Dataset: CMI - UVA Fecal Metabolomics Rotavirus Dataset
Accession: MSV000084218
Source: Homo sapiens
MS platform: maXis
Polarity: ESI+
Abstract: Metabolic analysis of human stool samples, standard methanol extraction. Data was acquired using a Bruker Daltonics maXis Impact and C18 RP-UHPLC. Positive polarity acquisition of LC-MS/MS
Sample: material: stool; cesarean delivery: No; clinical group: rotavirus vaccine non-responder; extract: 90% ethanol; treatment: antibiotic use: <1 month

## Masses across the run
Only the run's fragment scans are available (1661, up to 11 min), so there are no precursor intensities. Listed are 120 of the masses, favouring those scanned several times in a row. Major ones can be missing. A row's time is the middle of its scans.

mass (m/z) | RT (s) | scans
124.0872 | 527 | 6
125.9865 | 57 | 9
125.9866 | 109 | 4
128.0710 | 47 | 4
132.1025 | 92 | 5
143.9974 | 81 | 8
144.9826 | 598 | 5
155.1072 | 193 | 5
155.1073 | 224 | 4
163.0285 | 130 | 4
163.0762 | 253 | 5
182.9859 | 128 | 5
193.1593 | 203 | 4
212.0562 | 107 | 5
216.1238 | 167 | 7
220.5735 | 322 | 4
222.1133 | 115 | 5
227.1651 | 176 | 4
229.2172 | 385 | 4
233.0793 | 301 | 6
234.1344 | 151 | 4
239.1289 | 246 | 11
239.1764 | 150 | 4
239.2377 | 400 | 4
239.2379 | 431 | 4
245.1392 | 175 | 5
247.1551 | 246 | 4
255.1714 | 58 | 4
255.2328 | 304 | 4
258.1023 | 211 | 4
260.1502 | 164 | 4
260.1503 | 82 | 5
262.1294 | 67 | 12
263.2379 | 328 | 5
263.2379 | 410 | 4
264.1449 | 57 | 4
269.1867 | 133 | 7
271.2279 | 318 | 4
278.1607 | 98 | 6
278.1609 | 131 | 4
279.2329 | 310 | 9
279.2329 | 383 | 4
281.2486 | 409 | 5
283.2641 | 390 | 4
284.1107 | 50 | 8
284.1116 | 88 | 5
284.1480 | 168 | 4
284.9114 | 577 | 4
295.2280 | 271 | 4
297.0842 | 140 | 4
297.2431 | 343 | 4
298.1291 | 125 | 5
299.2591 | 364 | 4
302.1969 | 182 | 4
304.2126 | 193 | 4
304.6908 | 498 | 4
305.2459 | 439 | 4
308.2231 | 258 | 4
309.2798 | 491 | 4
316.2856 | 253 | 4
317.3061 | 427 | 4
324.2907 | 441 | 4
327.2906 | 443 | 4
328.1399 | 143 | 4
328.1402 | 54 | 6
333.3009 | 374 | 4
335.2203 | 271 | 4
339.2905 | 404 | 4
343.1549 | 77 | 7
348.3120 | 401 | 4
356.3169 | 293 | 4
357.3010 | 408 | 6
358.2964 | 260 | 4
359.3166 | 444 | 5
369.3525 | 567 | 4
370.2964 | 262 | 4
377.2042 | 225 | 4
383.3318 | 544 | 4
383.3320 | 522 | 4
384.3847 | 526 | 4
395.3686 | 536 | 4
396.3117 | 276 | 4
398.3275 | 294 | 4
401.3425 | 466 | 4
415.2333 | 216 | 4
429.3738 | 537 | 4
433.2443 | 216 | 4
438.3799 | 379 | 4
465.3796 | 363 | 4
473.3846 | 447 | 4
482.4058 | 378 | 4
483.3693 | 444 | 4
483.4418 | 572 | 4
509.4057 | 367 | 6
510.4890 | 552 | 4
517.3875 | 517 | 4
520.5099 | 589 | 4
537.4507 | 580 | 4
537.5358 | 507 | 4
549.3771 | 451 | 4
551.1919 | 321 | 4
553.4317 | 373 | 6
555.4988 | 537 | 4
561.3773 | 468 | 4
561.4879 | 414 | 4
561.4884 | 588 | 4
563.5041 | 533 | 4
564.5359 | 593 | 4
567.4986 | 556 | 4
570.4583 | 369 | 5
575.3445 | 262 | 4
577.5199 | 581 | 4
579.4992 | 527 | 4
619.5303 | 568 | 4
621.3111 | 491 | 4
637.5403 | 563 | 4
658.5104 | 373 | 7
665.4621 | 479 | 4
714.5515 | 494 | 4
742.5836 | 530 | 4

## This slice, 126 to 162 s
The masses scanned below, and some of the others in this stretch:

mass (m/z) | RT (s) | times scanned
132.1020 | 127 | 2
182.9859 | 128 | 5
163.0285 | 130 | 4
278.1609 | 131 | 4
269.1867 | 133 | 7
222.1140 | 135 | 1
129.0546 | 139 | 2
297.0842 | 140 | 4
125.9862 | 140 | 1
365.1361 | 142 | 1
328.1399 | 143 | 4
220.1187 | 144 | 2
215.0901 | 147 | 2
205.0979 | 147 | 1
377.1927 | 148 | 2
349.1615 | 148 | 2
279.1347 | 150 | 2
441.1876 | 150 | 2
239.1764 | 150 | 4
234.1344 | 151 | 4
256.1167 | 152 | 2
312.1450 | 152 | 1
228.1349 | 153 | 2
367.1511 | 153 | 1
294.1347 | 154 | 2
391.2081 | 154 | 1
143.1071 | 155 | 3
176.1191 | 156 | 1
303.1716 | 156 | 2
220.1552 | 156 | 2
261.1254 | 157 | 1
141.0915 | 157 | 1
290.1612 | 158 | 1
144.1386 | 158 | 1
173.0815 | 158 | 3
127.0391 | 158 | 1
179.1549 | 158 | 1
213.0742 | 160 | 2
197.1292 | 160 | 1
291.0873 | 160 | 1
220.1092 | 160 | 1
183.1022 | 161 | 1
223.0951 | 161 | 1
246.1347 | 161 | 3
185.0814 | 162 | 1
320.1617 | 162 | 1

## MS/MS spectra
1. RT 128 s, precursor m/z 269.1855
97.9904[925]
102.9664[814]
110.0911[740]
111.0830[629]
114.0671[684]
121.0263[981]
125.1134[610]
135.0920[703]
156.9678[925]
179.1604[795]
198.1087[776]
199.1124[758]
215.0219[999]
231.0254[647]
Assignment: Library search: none. Formula: undetermined. By mass alone: 135.0920 C8H11N2+.

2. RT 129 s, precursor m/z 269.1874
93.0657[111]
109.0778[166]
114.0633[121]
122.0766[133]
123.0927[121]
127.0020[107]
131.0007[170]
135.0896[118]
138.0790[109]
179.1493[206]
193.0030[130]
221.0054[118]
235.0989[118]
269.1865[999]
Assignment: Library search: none. Formula: undetermined.

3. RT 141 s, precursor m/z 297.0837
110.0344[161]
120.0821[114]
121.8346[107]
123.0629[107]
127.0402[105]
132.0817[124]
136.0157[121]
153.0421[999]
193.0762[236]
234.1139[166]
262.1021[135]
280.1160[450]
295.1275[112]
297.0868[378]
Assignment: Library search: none. Formula: undetermined. By mass alone: 110.0344 C4H4N3O+.

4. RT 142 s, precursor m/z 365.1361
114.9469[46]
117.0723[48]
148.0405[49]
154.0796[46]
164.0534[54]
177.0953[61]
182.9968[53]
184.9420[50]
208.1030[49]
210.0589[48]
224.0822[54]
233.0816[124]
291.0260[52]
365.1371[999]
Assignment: Ion formula probably C20H22NaO5+. This scan alone may not settle the call.

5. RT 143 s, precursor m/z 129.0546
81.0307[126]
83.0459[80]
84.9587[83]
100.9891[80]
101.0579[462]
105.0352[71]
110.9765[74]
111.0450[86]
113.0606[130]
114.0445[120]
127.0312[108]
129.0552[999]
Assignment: C6H9O3+; most likely C6H8O3 as [M+H]+. No structure assigned.

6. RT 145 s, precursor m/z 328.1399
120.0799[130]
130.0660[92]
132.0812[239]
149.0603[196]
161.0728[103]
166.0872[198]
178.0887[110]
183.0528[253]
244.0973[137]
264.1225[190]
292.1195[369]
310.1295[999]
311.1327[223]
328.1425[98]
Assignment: C15H22NO7+; most likely C15H21NO7 as [M+H]+. No structure assigned.
Structure candidates for C15H21NO7 [M+H]+, most likely first:
  O=CC(NC(Cc1ccccc1)C(=O)O)C(O)C(O)C(O)CO, p=0.14
  not listed, p=0.86
Assigned peaks:
  328.1425 C15H22NO7+ (precursor)
  310.1295 C15H20NO6+
  292.1195 C15H18NO5+
  264.1225 C14H18NO4+
  244.0973 C14H14NO3+
  183.0528 C8H9NO4+•
  166.0872 C9H12NO2+
  149.0603 C9H9O2+
  132.0812 C9H10N+
  130.0660 C9H8N+

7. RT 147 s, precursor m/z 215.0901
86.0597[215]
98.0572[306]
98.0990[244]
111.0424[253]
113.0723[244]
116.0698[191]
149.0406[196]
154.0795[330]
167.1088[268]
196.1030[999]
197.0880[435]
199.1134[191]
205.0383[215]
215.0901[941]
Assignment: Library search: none. Formula: undetermined. By mass alone: 86.0597 C4H8NO+.

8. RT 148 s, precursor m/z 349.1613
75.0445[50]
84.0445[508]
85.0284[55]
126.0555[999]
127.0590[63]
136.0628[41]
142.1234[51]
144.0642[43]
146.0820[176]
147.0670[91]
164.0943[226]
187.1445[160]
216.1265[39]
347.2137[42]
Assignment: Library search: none. Ranked ion formulas (unconfirmed): C14H25N2O8+ 0.45. Precursor loses C8H13NO5 to 146.0820. By mass alone: 146.0820 C6H12NO3+, 142.1234 C8H16NO+, 126.0555 C6H8NO2+, 85.0284 C4H5O2+, 84.0445 C4H6NO+, 75.0445 C3H7O2+. Commonly read as 84.0445 (glutamate or glutamine fragment), though other structures fit.

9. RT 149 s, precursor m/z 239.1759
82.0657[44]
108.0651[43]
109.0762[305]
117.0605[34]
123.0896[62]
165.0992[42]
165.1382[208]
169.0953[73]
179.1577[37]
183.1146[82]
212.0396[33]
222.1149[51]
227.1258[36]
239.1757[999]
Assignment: Ion formula probably C13H23N2O2+.

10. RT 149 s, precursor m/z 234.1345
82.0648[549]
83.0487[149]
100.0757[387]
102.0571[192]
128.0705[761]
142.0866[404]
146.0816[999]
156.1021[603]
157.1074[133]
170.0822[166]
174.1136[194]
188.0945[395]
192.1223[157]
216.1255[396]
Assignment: C10H20NO5+; most likely C10H19NO5 as [M+H]+. No structure assigned. Class: Carboxylic acids and derivatives.
Assigned peaks:
  174.1136 C8H16NO3+
  170.0822 C8H12NO3+
  156.1021 C8H14NO2+
  146.0816 C6H12NO3+
  142.0866 C7H12NO2+
  128.0705 C6H10NO2+
  100.0757 C5H10NO+
  83.0487 C5H7O+
  82.0648 C5H8N+

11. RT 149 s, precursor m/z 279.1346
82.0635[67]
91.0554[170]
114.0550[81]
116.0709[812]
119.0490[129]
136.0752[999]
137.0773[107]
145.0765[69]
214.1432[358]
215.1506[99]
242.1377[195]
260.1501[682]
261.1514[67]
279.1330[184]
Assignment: [M+H]+ of C14H18N2O4; a weak lead is tyrosyl-proline, NC(Cc1ccc(O)cc1)C(=O)N1CCCC1C(=O)O or something close to it. Class: Carboxylic acids and derivatives.
Assigned peaks:
  279.1330 C14H19N2O4+ (precursor)
  145.0765 C9H9N2+
  136.0752 C8H10NO+
  119.0490 C8H7O+
  116.0709 C5H10NO2+
  114.0550 C5H8NO2+

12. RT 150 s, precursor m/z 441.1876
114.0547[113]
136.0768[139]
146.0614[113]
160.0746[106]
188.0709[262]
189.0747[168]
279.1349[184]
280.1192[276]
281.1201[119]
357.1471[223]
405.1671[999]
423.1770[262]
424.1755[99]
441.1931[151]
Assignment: Ion formula probably C20H29N2O9+.
Assigned peaks:
  423.1770 C20H27N2O8+
  405.1671 C20H25N2O7+
  280.1192 C14H18NO5+
  279.1349 C14H19N2O4+
  188.0709 C11H10NO2+
  136.0768 C8H10NO+
  114.0547 C5H8NO2+

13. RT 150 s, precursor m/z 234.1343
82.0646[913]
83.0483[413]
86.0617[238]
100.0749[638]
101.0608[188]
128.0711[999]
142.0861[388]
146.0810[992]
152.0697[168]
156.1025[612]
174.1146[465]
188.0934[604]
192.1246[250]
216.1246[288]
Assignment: Ion formula probably C10H20NO5+. This ion alone may not settle the call.
Assigned peaks:
  156.1025 C8H14NO2+
  146.0810 C6H12NO3+
  142.0861 C7H12NO2+
  128.0711 C6H10NO2+
  101.0608 C5H9O2+
  100.0749 C5H10NO+
  83.0483 C5H7O+
  82.0646 C5H8N+

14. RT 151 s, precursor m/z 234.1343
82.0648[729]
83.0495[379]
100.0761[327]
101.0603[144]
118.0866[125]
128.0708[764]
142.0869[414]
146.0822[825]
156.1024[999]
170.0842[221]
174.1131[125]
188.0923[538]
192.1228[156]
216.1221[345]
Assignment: C10H20NO5+; most likely C10H19NO5 as [M+H]+. No structure assigned. Class: Carboxylic acids and derivatives.
Assigned peaks:
  192.1228 C8H18NO4+
  188.0923 C8H14NO4+
  174.1131 C8H16NO3+
  156.1024 C8H14NO2+
  146.0822 C6H12NO3+
  142.0869 C7H12NO2+
  128.0708 C6H10NO2+
  118.0866 C5H12NO2+
  101.0603 C5H9O2+
  100.0761 C5H10NO+
  83.0495 C5H7O+
  82.0648 C5H8N+

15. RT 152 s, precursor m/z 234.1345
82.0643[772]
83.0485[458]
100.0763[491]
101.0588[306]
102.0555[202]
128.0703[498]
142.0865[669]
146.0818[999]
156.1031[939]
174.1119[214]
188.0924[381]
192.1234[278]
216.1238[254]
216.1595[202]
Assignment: C10H20NO5+; most likely C10H19NO5 as [M+H]+. No structure assigned. Class: Carboxylic acids and derivatives.
Assigned peaks:
  216.1238 C10H18NO4+
  192.1234 C8H18NO4+
  188.0924 C8H14NO4+
  174.1119 C8H16NO3+
  156.1031 C8H14NO2+
  146.0818 C6H12NO3+
  142.0865 C7H12NO2+
  128.0703 C6H10NO2+
  102.0555 C4H8NO2+
  100.0763 C5H10NO+
  83.0485 C5H7O+
  82.0643 C5H8N+

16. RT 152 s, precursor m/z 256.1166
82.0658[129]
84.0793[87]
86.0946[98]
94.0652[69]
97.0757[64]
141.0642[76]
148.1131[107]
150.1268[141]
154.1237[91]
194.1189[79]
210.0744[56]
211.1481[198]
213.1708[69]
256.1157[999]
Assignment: Elutes with scan 10, and together they fit one molecule, C10H19NO5, as [M+H]+ there and [M+Na]+ here. That would make the ion C10H19NNaO5+.

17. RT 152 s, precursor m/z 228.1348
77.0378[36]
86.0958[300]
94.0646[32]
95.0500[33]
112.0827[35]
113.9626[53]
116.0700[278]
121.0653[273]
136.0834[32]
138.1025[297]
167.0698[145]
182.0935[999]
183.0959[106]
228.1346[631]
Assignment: Ion formula probably C10H18N3O3+. The call may need more than this one scan.
Assigned peaks:
  228.1346 C10H18N3O3+ (precursor)
  182.0935 C8H12N3O2+
  167.0698 C9H11O3+
  138.1025 C7H12N3+
  121.0653 C8H9O+
  116.0700 C5H10NO2+
  86.0958 C5H12N+

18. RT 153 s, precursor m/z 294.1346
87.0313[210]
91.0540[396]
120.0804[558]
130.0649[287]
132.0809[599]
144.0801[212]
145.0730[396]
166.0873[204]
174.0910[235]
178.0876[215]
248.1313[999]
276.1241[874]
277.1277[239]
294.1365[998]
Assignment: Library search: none. Formula: undetermined. Precursor loses H2O to 276.1241, C6H10O5 to 132.0809, C8H13NO5 to 91.0540. By mass alone: 132.0809 C9H10N+, 130.0649 C9H8N+, 120.0804 C8H10N+, 91.0540 C7H7+. Commonly read as 130.0649 (indole methylene), 120.0804 (phenylalanine immonium), 91.0540 (benzyl or tropylium), though other structures fit.

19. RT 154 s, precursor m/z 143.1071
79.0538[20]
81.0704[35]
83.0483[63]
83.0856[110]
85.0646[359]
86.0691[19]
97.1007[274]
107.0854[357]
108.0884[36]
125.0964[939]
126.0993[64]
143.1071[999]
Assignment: C8H15O2+; most likely C8H14O2 as [M+H]+. No structure assigned.
Assigned peaks:
  143.1071 C8H15O2+ (precursor)
  125.0964 C8H13O+
  107.0854 C8H11+
  97.1007 C7H13+
  85.0646 C5H9O+
  83.0856 C6H11+
  83.0483 C5H7O+

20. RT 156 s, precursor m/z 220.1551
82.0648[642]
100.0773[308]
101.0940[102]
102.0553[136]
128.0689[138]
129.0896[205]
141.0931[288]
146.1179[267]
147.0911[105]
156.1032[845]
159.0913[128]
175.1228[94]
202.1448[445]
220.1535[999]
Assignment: C10H22NO4+; most likely C10H21NO4 as [M+H]+. No structure assigned.

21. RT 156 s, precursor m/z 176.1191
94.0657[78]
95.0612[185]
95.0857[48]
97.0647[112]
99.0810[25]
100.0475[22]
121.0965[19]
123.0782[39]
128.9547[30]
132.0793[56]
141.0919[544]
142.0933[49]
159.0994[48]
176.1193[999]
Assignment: Ion formula probably C10H14N3+. This scan alone may not settle the call.

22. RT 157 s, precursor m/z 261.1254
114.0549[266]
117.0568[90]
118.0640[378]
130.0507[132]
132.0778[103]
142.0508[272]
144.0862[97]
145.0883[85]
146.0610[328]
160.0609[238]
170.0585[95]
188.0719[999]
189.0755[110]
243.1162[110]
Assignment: Ion formula probably C14H17N2O3+. This scan alone may not settle the call.

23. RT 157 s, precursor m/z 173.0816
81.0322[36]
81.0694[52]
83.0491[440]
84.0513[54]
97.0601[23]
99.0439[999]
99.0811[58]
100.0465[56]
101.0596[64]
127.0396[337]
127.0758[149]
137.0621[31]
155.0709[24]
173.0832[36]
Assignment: C8H13O4+; most likely C8H12O4 as [M+H]+. No structure assigned.
Assigned peaks:
  127.0758 C7H11O2+
  127.0396 C6H7O3+
  101.0596 C5H9O2+
  99.0811 C6H11O+
  99.0439 C5H7O2+
  83.0491 C5H7O+
  81.0694 C6H9+

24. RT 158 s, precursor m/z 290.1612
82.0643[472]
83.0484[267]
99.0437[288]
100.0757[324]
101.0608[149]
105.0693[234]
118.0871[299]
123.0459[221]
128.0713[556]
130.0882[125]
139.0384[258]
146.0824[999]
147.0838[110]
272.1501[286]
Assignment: Ion formula probably C13H24NO6+.
Assigned peaks:
  272.1501 C13H22NO5+
  146.0824 C6H12NO3+
  139.0384 C7H7O3+
  128.0713 C6H10NO2+
  118.0871 C5H12NO2+
  105.0693 C8H9+
  101.0608 C5H9O2+
  100.0757 C5H10NO+
  99.0437 C5H7O2+
  83.0484 C5H7O+
  82.0643 C5H8N+

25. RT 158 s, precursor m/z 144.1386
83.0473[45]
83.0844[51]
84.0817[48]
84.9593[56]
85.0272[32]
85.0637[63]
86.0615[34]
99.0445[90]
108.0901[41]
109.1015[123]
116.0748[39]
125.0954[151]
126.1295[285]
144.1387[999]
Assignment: Ion formula C8H18NO+; adduct and structure open.

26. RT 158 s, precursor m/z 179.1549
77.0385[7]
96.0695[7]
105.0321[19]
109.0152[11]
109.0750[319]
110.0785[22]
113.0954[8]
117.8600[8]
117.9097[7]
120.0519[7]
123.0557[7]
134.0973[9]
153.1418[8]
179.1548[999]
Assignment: Ion formula C11H19N2+; adduct and structure open. This scan alone may not settle the call.

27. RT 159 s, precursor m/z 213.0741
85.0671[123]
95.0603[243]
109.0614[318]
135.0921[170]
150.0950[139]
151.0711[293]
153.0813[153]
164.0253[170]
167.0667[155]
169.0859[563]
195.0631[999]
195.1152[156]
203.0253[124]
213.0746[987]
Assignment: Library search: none. Formula: undetermined. Precursor loses H2O to 195.0631. By mass alone: 95.0603 C5H7N2+.

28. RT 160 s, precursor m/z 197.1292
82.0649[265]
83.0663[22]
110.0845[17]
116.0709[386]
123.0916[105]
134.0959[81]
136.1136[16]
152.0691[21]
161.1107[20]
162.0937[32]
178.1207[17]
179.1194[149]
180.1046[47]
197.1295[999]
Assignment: C10H17N2O2+; most likely C10H16N2O2 as [M+H]+. No structure assigned.
Assigned peaks:
  197.1295 C10H17N2O2+ (precursor)
  134.0959 C9H12N+
  123.0916 C7H11N2+
  116.0709 C5H10NO2+
  82.0649 C5H8N+

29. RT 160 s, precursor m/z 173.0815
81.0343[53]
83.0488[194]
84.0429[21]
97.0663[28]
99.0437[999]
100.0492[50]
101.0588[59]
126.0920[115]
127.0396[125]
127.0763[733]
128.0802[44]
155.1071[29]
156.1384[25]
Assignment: C8H13O4+; most likely C8H12O4 as [M+H]+. No structure assigned.
Assigned peaks:
  127.0763 C7H11O2+
  127.0396 C6H7O3+
  99.0437 C5H7O2+
  83.0488 C5H7O+
  81.0343 C5H5O+

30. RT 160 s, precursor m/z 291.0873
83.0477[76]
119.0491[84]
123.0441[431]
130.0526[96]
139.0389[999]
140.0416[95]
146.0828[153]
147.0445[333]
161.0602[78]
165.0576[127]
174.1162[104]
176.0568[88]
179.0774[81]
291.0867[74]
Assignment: Tentatively epicatechin, Oc1cc(O)c2c(c1)OC(c1ccc(O)c(O)c1)C(O)C2 (C15H14O6, [M+H]+).
Structure candidates for C15H14O6 [M+H]+, most likely first:
  epicatechin, Oc1cc(O)c2c(c1)OC(c1ccc(O)c(O)c1)C(O)C2, p=0.58
  3`,4,4`,5,7-Pentahydroxyflavan, Oc1cc(O)c2c(c1)OC(c1ccc(O)c(O)c1)CC2O, p=0.05
  not listed, p=0.37
Assigned peaks:
  291.0867 C15H15O6+ (precursor)
  161.0602 C10H9O2+
  147.0445 C9H7O2+
  139.0389 C7H7O3+
  123.0441 C7H7O2+
  119.0491 C8H7O+

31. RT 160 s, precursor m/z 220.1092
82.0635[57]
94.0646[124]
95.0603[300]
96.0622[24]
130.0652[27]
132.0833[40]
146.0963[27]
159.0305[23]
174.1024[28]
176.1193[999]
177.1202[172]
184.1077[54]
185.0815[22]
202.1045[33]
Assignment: Ion formula probably C11H14N3O2+.
Assigned peaks:
  176.1193 C10H14N3+
  95.0603 C5H7N2+
  94.0646 C6H8N+

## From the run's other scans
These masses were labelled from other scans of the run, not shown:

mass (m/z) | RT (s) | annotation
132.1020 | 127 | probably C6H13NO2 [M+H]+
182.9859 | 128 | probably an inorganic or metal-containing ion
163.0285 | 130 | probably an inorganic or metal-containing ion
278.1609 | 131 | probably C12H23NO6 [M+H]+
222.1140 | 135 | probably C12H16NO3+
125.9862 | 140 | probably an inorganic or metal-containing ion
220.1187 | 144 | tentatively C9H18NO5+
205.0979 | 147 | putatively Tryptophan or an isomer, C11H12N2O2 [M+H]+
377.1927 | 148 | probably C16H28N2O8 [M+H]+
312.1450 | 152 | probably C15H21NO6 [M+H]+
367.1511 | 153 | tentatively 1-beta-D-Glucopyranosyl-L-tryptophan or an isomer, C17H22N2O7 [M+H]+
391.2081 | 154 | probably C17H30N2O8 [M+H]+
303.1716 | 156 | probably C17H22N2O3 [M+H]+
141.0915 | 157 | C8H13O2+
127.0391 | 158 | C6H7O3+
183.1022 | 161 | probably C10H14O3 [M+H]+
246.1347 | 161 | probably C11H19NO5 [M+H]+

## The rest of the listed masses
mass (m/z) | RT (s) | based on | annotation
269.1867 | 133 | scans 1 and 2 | unlabelled
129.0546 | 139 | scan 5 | probably C6H8O3 [M+H]+
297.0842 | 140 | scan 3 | unlabelled
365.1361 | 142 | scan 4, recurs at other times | tentatively C20H22NaO5+ (perhaps background, or a peak's tail)
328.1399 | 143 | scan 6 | probably C15H21NO7 [M+H]+
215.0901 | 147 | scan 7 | unlabelled
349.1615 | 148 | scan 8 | unlabelled
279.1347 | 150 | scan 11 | tentatively tyrosyl-proline or an isomer, C14H18N2O4 [M+H]+
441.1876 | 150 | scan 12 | tentatively C20H29N2O9+
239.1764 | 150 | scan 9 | tentatively C13H23N2O2+
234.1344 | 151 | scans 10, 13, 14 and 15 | probably C10H19NO5 [M+H]+
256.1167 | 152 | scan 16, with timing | probably [M+Na]+ of the molecule that gives 234.1344 (C10H19NO5)
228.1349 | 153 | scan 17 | tentatively C10H18N3O3+
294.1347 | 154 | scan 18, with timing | probably [M+H-H2O]+ of the molecule that gives 312.1450 (C15H21NO6)
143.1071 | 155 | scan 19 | probably C8H14O2 [M+H]+
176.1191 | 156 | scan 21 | tentatively C10H14N3+
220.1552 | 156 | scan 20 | probably C10H21NO4 [M+H]+
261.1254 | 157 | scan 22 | tentatively C14H17N2O3+
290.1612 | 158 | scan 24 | tentatively C13H24NO6+
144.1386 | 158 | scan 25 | probably C8H18NO+
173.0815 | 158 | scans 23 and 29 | probably C8H12O4 [M+H]+
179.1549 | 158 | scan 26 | probably C11H19N2+
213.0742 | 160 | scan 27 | unlabelled
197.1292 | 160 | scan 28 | probably C10H16N2O2 [M+H]+
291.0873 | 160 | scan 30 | tentatively epicatechin, C15H14O6 [M+H]+
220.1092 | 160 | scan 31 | tentatively C11H14N3O2+
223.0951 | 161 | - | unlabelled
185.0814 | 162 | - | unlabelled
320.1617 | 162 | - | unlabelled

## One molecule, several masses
- At 151 s, 2 masses probably come from one molecule, C10H19NO5: 234.1344 [M+H]+ and 256.1167 [M+Na]+.
- At 152 s, 2 masses probably come from one molecule, C15H21NO6: 312.1450 [M+H]+ and 294.1347 [M+H-H2O]+.